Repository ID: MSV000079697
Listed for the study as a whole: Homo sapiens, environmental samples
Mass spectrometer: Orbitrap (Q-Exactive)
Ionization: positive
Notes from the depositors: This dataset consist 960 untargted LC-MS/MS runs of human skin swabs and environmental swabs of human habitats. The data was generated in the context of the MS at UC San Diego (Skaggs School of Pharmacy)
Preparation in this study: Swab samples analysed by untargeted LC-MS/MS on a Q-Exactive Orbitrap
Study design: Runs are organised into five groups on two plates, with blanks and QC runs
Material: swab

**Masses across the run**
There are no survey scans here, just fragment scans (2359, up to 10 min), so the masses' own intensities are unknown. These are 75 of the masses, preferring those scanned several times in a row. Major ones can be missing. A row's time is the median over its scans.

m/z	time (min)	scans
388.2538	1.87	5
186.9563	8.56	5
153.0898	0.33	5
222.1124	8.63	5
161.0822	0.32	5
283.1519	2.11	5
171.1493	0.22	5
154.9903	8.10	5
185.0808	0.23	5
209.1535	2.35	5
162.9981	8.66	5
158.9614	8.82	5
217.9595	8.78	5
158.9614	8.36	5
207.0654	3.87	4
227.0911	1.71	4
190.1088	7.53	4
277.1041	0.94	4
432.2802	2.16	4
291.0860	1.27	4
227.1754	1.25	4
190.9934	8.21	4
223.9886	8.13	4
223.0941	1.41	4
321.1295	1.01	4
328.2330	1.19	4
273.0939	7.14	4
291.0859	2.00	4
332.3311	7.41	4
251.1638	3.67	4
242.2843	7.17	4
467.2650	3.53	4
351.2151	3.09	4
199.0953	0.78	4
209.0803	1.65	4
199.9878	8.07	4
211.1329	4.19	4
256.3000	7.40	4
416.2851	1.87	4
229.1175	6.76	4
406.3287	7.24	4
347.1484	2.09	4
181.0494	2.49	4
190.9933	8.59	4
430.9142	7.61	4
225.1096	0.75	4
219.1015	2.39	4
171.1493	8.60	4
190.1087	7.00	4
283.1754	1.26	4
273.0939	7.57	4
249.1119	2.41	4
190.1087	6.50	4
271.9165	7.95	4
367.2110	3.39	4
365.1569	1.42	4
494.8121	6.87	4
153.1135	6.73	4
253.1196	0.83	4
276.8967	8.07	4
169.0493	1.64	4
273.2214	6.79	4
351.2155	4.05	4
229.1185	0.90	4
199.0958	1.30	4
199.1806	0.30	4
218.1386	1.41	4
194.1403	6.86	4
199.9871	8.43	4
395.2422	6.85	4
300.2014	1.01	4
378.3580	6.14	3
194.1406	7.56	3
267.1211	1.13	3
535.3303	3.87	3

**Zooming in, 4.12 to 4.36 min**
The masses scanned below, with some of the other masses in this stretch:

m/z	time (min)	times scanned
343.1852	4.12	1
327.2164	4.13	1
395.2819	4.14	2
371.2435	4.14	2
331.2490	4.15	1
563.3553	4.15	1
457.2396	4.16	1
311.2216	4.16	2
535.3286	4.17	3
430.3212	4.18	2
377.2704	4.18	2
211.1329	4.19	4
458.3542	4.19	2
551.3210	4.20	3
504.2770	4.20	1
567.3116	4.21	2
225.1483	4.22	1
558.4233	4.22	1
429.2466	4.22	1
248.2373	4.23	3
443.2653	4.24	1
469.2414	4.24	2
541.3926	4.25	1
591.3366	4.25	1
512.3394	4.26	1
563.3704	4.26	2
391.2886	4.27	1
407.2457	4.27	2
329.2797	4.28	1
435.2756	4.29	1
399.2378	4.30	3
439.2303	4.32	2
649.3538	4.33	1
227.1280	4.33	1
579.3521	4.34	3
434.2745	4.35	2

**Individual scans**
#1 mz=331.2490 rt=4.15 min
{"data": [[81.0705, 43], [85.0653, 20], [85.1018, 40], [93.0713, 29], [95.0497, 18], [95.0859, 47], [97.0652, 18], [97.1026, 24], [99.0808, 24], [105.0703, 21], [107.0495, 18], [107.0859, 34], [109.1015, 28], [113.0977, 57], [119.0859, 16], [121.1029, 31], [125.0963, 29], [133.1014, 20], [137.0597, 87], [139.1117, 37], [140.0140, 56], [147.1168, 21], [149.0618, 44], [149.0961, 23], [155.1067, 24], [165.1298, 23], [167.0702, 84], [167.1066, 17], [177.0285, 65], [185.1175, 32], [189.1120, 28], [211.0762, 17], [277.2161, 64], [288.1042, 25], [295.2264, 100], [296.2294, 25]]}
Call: By mass alone: 155.1067 C9H15O2+, 139.1117 C9H15O+, 119.0859 C9H11+, 109.1015 C8H13+, 107.0859 C8H11+, 107.0495 C7H7O+, 105.0703 C8H9+, 99.0808 C6H11O+, 97.0652 C6H9O+, 95.0859 C7H11+, 95.0497 C6H7O+, 85.1018 C6H13+, 85.0653 C5H9O+, 81.0705 C6H9+. Ranked ion formulas (unconfirmed): C18H35O5+ 0.14. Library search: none. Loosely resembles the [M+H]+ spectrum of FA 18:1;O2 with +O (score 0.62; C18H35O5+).

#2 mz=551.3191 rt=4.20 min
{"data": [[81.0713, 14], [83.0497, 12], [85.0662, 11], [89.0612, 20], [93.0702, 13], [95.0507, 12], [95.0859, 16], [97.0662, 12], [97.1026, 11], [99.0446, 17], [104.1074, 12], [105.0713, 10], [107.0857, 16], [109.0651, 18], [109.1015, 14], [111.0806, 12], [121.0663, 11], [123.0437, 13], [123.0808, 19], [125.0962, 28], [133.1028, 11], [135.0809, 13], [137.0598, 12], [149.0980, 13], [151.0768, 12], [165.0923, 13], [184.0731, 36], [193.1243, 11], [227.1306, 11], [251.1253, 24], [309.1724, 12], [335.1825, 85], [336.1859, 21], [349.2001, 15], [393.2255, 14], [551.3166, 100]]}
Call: By mass alone: 135.0809 C9H11O+, 111.0806 C7H11O+, 109.1015 C8H13+, 109.0651 C7H9O+, 107.0857 C8H11+, 104.1074 C5H14NO+, 99.0446 C5H7O2+, 95.0859 C7H11+, 93.0702 C7H9+, 83.0497 C5H7O+. No formula scored well. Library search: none.

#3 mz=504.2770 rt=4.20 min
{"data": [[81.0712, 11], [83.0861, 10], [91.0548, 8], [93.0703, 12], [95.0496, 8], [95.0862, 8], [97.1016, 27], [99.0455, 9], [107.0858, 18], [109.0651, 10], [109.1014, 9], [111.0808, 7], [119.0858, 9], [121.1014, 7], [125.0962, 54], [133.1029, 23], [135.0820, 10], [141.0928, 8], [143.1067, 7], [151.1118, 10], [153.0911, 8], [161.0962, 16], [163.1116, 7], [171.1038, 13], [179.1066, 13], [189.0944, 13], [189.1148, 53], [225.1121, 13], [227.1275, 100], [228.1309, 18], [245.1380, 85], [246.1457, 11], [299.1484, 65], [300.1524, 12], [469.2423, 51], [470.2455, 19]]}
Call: By mass alone: 163.1116 C11H15O+, 153.0911 C9H13O2+, 151.1118 C10H15O+, 143.1067 C8H15O2+, 121.1014 C9H13+, 119.0858 C9H11+, 111.0808 C7H11O+, 109.1014 C8H13+, 109.0651 C7H9O+, 107.0858 C8H11+, 97.1016 C7H13+, 95.0496 C6H7O+, 93.0703 C7H9+, 91.0548 C7H7+, 83.0861 C6H11+. No formula scored well. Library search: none.

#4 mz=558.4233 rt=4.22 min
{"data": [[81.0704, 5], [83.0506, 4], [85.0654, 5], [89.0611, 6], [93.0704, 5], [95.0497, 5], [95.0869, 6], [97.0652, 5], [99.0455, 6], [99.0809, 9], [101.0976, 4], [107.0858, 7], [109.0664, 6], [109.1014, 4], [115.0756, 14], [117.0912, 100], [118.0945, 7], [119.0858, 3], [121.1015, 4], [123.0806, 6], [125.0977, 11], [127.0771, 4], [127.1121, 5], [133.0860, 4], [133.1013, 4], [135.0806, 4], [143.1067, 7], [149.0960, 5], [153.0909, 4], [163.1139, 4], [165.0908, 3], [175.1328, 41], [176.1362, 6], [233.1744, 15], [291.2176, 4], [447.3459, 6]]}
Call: [M+NH4]+ of C27H56O10, probably PPG (9), CC(O)COC(C)COC(C)COC(C)COC(C)COC(C)COC(C)COC(C)COC(C)CO.
Peak assignments:
  81.0704 C6H9+
  85.0654 C5H9O+
  93.0704 C7H9+
  95.0497 C6H7O+
  97.0652 C6H9O+
  99.0809 C6H11O+
  107.0858 C8H11+
  109.1014 C8H13+
  115.0756 C6H11O2+
  117.0912 C6H13O2+
  127.1121 C8H15O+
  133.1013 C10H13+
  143.1067 C8H15O2+
  149.0960 C10H13O+
  153.0909 C9H13O2+
  175.1328 C9H19O3+
  233.1744 C12H25O4+
Candidates for C27H56O10 [M+NH4]+, with the chance of each:
  PPG (9), CC(O)COC(C)COC(C)COC(C)COC(C)COC(C)COC(C)COC(C)COC(C)CO: 0.82
  not listed: 0.18

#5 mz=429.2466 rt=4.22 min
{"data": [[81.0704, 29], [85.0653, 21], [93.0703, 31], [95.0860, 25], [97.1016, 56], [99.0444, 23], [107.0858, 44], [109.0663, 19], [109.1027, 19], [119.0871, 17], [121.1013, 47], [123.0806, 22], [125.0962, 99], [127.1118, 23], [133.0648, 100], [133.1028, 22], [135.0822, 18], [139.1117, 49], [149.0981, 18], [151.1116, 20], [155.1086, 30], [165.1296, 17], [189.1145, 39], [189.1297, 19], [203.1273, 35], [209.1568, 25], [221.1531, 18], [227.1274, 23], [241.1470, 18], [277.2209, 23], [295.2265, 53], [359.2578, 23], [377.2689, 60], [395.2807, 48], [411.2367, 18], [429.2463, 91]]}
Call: The ion is C22H37O8+. A better scan would help confirm this.
Peak assignments:
  81.0704 C6H9+
  85.0653 C5H9O+
  93.0703 C7H9+
  95.0860 C7H11+
  97.1016 C7H13+
  99.0444 C5H7O2+
  107.0858 C8H11+
  121.1013 C9H13+
  127.1118 C8H15O+
  133.0648 C9H9O+
  139.1117 C9H15O+
  151.1116 C10H15O+
  203.1273 C10H19O4+
  221.1531 C14H21O2+
  227.1274 C12H19O4+
  295.2265 C18H31O3+
  411.2367 C22H35O7+ (loss of H2O)
  429.2463 precursor

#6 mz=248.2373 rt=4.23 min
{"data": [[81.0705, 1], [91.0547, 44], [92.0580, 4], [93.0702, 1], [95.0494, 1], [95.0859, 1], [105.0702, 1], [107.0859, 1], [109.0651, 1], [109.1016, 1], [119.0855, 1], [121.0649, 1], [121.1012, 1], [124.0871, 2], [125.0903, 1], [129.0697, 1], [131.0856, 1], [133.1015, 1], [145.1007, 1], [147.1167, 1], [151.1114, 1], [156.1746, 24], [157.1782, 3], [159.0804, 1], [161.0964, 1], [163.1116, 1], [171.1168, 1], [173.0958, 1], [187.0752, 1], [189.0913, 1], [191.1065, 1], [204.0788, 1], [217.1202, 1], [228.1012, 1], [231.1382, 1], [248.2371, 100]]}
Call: C17H30N+; most likely C17H30N as [M]+. No structure assigned. Class: Benzene and substituted derivatives.
Peak assignments:
  91.0547 C7H7+
  156.1746 C10H22N+ (loss of C7H8)
  248.2371 precursor
Candidates for C17H30N [M]+, with the chance of each:
  Benzyl-dimethyl-octylammonium, CCCCCCCC[N+](C)(C)Cc1ccccc1: 0.20
  not listed: 0.80

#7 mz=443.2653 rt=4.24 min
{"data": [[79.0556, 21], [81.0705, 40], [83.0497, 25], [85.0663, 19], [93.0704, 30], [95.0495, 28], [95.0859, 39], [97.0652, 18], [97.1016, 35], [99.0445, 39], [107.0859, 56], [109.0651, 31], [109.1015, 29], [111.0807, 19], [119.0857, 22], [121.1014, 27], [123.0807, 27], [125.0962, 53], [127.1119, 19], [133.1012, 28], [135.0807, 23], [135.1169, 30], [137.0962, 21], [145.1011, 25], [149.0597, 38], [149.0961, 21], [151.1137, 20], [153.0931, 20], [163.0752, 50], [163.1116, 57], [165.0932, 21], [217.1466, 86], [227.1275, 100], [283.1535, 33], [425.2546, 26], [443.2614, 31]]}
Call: C23H39O8+; most likely C23H38O8 as [M+H]+. No structure assigned.
Peak assignments:
  81.0705 C6H9+
  83.0497 C5H7O+
  93.0704 C7H9+
  95.0495 C6H7O+
  95.0859 C7H11+
  97.0652 C6H9O+
  97.1016 C7H13+
  99.0445 C5H7O2+
  107.0859 C8H11+
  109.0651 C7H9O+
  109.1015 C8H13+
  111.0807 C7H11O+
  119.0857 C9H11+
  121.1014 C9H13+
  127.1119 C8H15O+
  133.1012 C10H13+
  135.0807 C9H11O+
  135.1169 C10H15+
  137.0962 C9H13O+
  145.1011 C11H13+
  149.0597 C9H9O2+
  149.0961 C10H13O+
  163.0752 C10H11O2+
  163.1116 C11H15O+
  227.1275 C12H19O4+
  283.1535 C15H23O5+
  425.2546 C23H37O7+ (loss of H2O)
  443.2614 precursor

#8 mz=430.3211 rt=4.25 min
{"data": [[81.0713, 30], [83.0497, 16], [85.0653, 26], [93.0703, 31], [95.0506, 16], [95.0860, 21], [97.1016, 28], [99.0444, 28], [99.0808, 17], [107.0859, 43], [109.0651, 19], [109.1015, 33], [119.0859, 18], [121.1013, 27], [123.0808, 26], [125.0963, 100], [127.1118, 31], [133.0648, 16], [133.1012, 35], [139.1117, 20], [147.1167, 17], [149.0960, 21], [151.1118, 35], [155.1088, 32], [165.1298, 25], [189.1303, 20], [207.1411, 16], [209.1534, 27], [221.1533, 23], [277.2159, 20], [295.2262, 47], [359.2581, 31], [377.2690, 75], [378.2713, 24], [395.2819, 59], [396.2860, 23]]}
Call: By mass alone: 151.1118 C10H15O+, 149.0960 C10H13O+, 147.1167 C11H15+, 139.1117 C9H15O+, 133.1012 C10H13+, 127.1118 C8H15O+, 121.1013 C9H13+, 119.0859 C9H11+, 109.1015 C8H13+, 109.0651 C7H9O+, 107.0859 C8H11+, 99.0808 C6H11O+, 99.0444 C5H7O2+, 97.1016 C7H13+, 95.0860 C7H11+, 93.0703 C7H9+, 85.0653 C5H9O+, 83.0497 C5H7O+. No formula scored well. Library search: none.

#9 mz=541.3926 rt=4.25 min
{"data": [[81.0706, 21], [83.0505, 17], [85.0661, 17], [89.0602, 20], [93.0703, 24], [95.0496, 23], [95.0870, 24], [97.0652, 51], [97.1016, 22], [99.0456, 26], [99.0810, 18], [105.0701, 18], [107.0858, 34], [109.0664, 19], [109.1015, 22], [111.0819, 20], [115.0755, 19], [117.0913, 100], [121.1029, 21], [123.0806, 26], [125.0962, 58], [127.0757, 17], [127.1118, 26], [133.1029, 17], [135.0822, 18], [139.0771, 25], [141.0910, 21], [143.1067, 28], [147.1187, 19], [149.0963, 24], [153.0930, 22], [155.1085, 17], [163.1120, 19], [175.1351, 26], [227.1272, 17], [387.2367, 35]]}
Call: Tentatively PPG (9), CC(O)COC(C)COC(C)COC(C)COC(C)COC(C)COC(C)COC(C)COC(C)CO (C27H56O10, [M+H]+). A better scan would help confirm this.
Peak assignments:
  81.0706 C6H9+
  89.0602 C4H9O2+
  93.0703 C7H9+
  95.0496 C6H7O+
  97.0652 C6H9O+
  97.1016 C7H13+
  99.0810 C6H11O+
  105.0701 C8H9+
  107.0858 C8H11+
  109.1015 C8H13+
  115.0755 C6H11O2+
  117.0913 C6H13O2+
  127.0757 C7H11O2+
  127.1118 C8H15O+
  141.0910 C8H13O2+
  143.1067 C8H15O2+
  149.0963 C10H13O+
  163.1120 C11H15O+
  227.1272 C12H19O4+
Candidates for C27H56O10 [M+H]+, with the chance of each:
  PPG (9), CC(O)COC(C)COC(C)COC(C)COC(C)COC(C)COC(C)COC(C)COC(C)CO: 0.51
  not listed: 0.49

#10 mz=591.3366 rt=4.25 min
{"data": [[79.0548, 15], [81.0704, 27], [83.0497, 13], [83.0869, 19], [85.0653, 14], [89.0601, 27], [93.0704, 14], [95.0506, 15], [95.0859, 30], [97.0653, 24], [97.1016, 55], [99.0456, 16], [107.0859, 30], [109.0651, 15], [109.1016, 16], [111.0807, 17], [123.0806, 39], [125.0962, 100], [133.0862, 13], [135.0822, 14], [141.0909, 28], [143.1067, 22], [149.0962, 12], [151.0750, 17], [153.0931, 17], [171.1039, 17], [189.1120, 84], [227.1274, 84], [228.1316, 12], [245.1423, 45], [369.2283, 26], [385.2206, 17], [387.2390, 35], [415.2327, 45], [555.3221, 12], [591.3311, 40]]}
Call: By mass alone: 149.0962 C10H13O+, 143.1067 C8H15O2+, 141.0909 C8H13O2+, 133.0862 C6H13O3+, 111.0807 C7H11O+, 109.1016 C8H13+, 109.0651 C7H9O+, 107.0859 C8H11+, 97.1016 C7H13+, 97.0653 C6H9O+, 95.0859 C7H11+, 93.0704 C7H9+, 89.0601 C4H9O2+, 85.0653 C5H9O+, 83.0497 C5H7O+, 81.0704 C6H9+, 79.0548 C6H7+. Possible markers: 89.0601 (polyethylene glycol unit). No formula scored well. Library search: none.

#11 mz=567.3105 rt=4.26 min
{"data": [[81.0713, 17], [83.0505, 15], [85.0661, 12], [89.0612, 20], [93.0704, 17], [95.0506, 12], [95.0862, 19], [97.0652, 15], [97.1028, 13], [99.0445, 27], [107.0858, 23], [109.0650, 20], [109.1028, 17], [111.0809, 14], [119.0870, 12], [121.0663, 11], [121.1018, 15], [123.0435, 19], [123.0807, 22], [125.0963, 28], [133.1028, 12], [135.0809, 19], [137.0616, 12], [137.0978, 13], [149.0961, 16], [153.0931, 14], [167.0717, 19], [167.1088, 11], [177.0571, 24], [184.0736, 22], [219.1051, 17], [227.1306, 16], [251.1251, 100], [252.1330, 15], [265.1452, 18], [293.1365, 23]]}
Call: By mass alone: 149.0961 C10H13O+, 135.0809 C9H11O+, 121.1018 C9H13+, 111.0809 C7H11O+, 109.0650 C7H9O+, 107.0858 C8H11+, 99.0445 C5H7O2+, 97.0652 C6H9O+, 95.0862 C7H11+, 93.0704 C7H9+. No formula scored well. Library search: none.

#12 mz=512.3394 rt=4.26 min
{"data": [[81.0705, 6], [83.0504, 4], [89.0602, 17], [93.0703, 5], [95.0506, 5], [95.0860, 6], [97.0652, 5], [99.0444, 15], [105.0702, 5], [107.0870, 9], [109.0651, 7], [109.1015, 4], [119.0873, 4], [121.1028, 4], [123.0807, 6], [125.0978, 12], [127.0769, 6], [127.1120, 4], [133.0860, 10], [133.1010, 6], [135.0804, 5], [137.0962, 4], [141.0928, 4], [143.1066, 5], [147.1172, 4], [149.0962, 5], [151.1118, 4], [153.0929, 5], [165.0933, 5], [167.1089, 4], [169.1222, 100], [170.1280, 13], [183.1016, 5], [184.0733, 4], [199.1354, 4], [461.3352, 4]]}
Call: By mass alone: 169.1222 C10H17O2+, 143.1066 C8H15O2+, 135.0804 C9H11O+, 133.1010 C10H13+, 133.0860 C6H13O3+, 109.0651 C7H9O+, 99.0444 C5H7O2+, 95.0860 C7H11+, 93.0703 C7H9+, 89.0602 C4H9O2+. Possible markers: 89.0602 (polyethylene glycol unit). No formula scored well. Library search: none.

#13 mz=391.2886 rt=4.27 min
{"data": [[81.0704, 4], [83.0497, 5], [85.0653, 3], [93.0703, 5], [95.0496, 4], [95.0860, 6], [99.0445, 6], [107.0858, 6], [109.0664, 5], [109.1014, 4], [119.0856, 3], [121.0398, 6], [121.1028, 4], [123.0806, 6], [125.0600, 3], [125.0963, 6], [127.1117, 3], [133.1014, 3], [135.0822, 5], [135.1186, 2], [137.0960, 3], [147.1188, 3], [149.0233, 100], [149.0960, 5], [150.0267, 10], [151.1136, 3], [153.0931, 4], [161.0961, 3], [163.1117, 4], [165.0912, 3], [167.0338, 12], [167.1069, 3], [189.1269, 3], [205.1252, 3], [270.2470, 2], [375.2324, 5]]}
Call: By mass alone: 107.0858 C8H11+, 99.0445 C5H7O2+, 95.0860 C7H11+. No formula scored well. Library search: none.

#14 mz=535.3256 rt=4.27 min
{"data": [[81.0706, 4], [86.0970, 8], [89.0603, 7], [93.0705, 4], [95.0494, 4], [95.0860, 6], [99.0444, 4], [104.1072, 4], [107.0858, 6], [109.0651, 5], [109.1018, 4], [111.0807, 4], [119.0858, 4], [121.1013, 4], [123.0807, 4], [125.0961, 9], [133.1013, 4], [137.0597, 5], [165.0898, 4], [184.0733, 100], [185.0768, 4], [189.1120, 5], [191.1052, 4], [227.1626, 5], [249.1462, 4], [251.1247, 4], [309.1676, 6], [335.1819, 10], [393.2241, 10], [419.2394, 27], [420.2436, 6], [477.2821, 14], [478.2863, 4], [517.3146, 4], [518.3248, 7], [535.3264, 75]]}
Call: By mass alone: 107.0858 C8H11+, 95.0860 C7H11+, 89.0603 C4H9O2+, 86.0970 C5H12N+. No formula scored well. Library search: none.

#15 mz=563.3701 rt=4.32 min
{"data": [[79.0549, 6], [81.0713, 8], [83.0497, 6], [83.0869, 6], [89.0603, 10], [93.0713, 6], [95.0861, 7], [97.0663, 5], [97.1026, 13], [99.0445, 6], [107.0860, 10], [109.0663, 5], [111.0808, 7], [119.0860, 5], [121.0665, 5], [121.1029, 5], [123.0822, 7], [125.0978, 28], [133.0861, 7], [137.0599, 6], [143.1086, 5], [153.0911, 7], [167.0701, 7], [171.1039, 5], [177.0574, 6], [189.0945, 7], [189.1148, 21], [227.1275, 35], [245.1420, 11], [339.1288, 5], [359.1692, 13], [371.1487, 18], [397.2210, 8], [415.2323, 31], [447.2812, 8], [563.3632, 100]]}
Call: By mass alone: 137.0599 C8H9O2+, 133.0861 C6H13O3+, 119.0860 C9H11+, 111.0808 C7H11O+, 107.0860 C8H11+, 99.0445 C5H7O2+, 95.0861 C7H11+, 89.0603 C4H9O2+, 83.0497 C5H7O+. Possible markers: 133.0861 (polyethylene glycol unit), 89.0603 (polyethylene glycol unit). No formula scored well. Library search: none.

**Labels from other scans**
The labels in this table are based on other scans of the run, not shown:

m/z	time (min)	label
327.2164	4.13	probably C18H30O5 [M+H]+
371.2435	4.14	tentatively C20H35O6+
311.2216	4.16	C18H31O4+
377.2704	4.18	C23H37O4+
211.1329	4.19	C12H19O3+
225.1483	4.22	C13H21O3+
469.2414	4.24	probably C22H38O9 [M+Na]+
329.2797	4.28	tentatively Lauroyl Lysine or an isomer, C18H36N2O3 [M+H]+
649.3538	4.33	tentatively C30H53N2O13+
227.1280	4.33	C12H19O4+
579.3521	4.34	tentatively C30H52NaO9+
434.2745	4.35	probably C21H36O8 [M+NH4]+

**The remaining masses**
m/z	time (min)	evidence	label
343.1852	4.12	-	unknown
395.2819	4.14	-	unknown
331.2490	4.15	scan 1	unknown
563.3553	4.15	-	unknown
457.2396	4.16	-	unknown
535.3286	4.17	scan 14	unknown
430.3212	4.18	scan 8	unknown
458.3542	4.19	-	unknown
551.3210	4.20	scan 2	unknown
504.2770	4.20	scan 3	unknown
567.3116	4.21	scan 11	unknown
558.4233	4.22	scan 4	likely PPG (9), C27H56O10 [M+NH4]+, usually a lab contaminant
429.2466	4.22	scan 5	probably C22H37O8+
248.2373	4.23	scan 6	probably C17H30N [M]+
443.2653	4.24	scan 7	probably C23H38O8 [M+H]+
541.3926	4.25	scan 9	tentatively PPG (9), C27H56O10 [M+H]+, usually a lab contaminant
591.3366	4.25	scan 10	unknown
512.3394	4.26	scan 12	unknown
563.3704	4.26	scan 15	unknown
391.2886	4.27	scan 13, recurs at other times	unknown (perhaps background, or a peak's tail)
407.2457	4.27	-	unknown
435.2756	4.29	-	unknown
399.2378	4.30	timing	probably [M+H-H2O]+ of the molecule that gives 434.2745 (C21H36O8)
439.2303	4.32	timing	probably [M+Na]+ of the molecule that gives 434.2745 (C21H36O8)

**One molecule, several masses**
- At 4.35 min, 3 masses probably come from one molecule, C21H36O8: 434.2745 [M+NH4]+, 439.2303 [M+Na]+ and 399.2378 [M+H-H2O]+.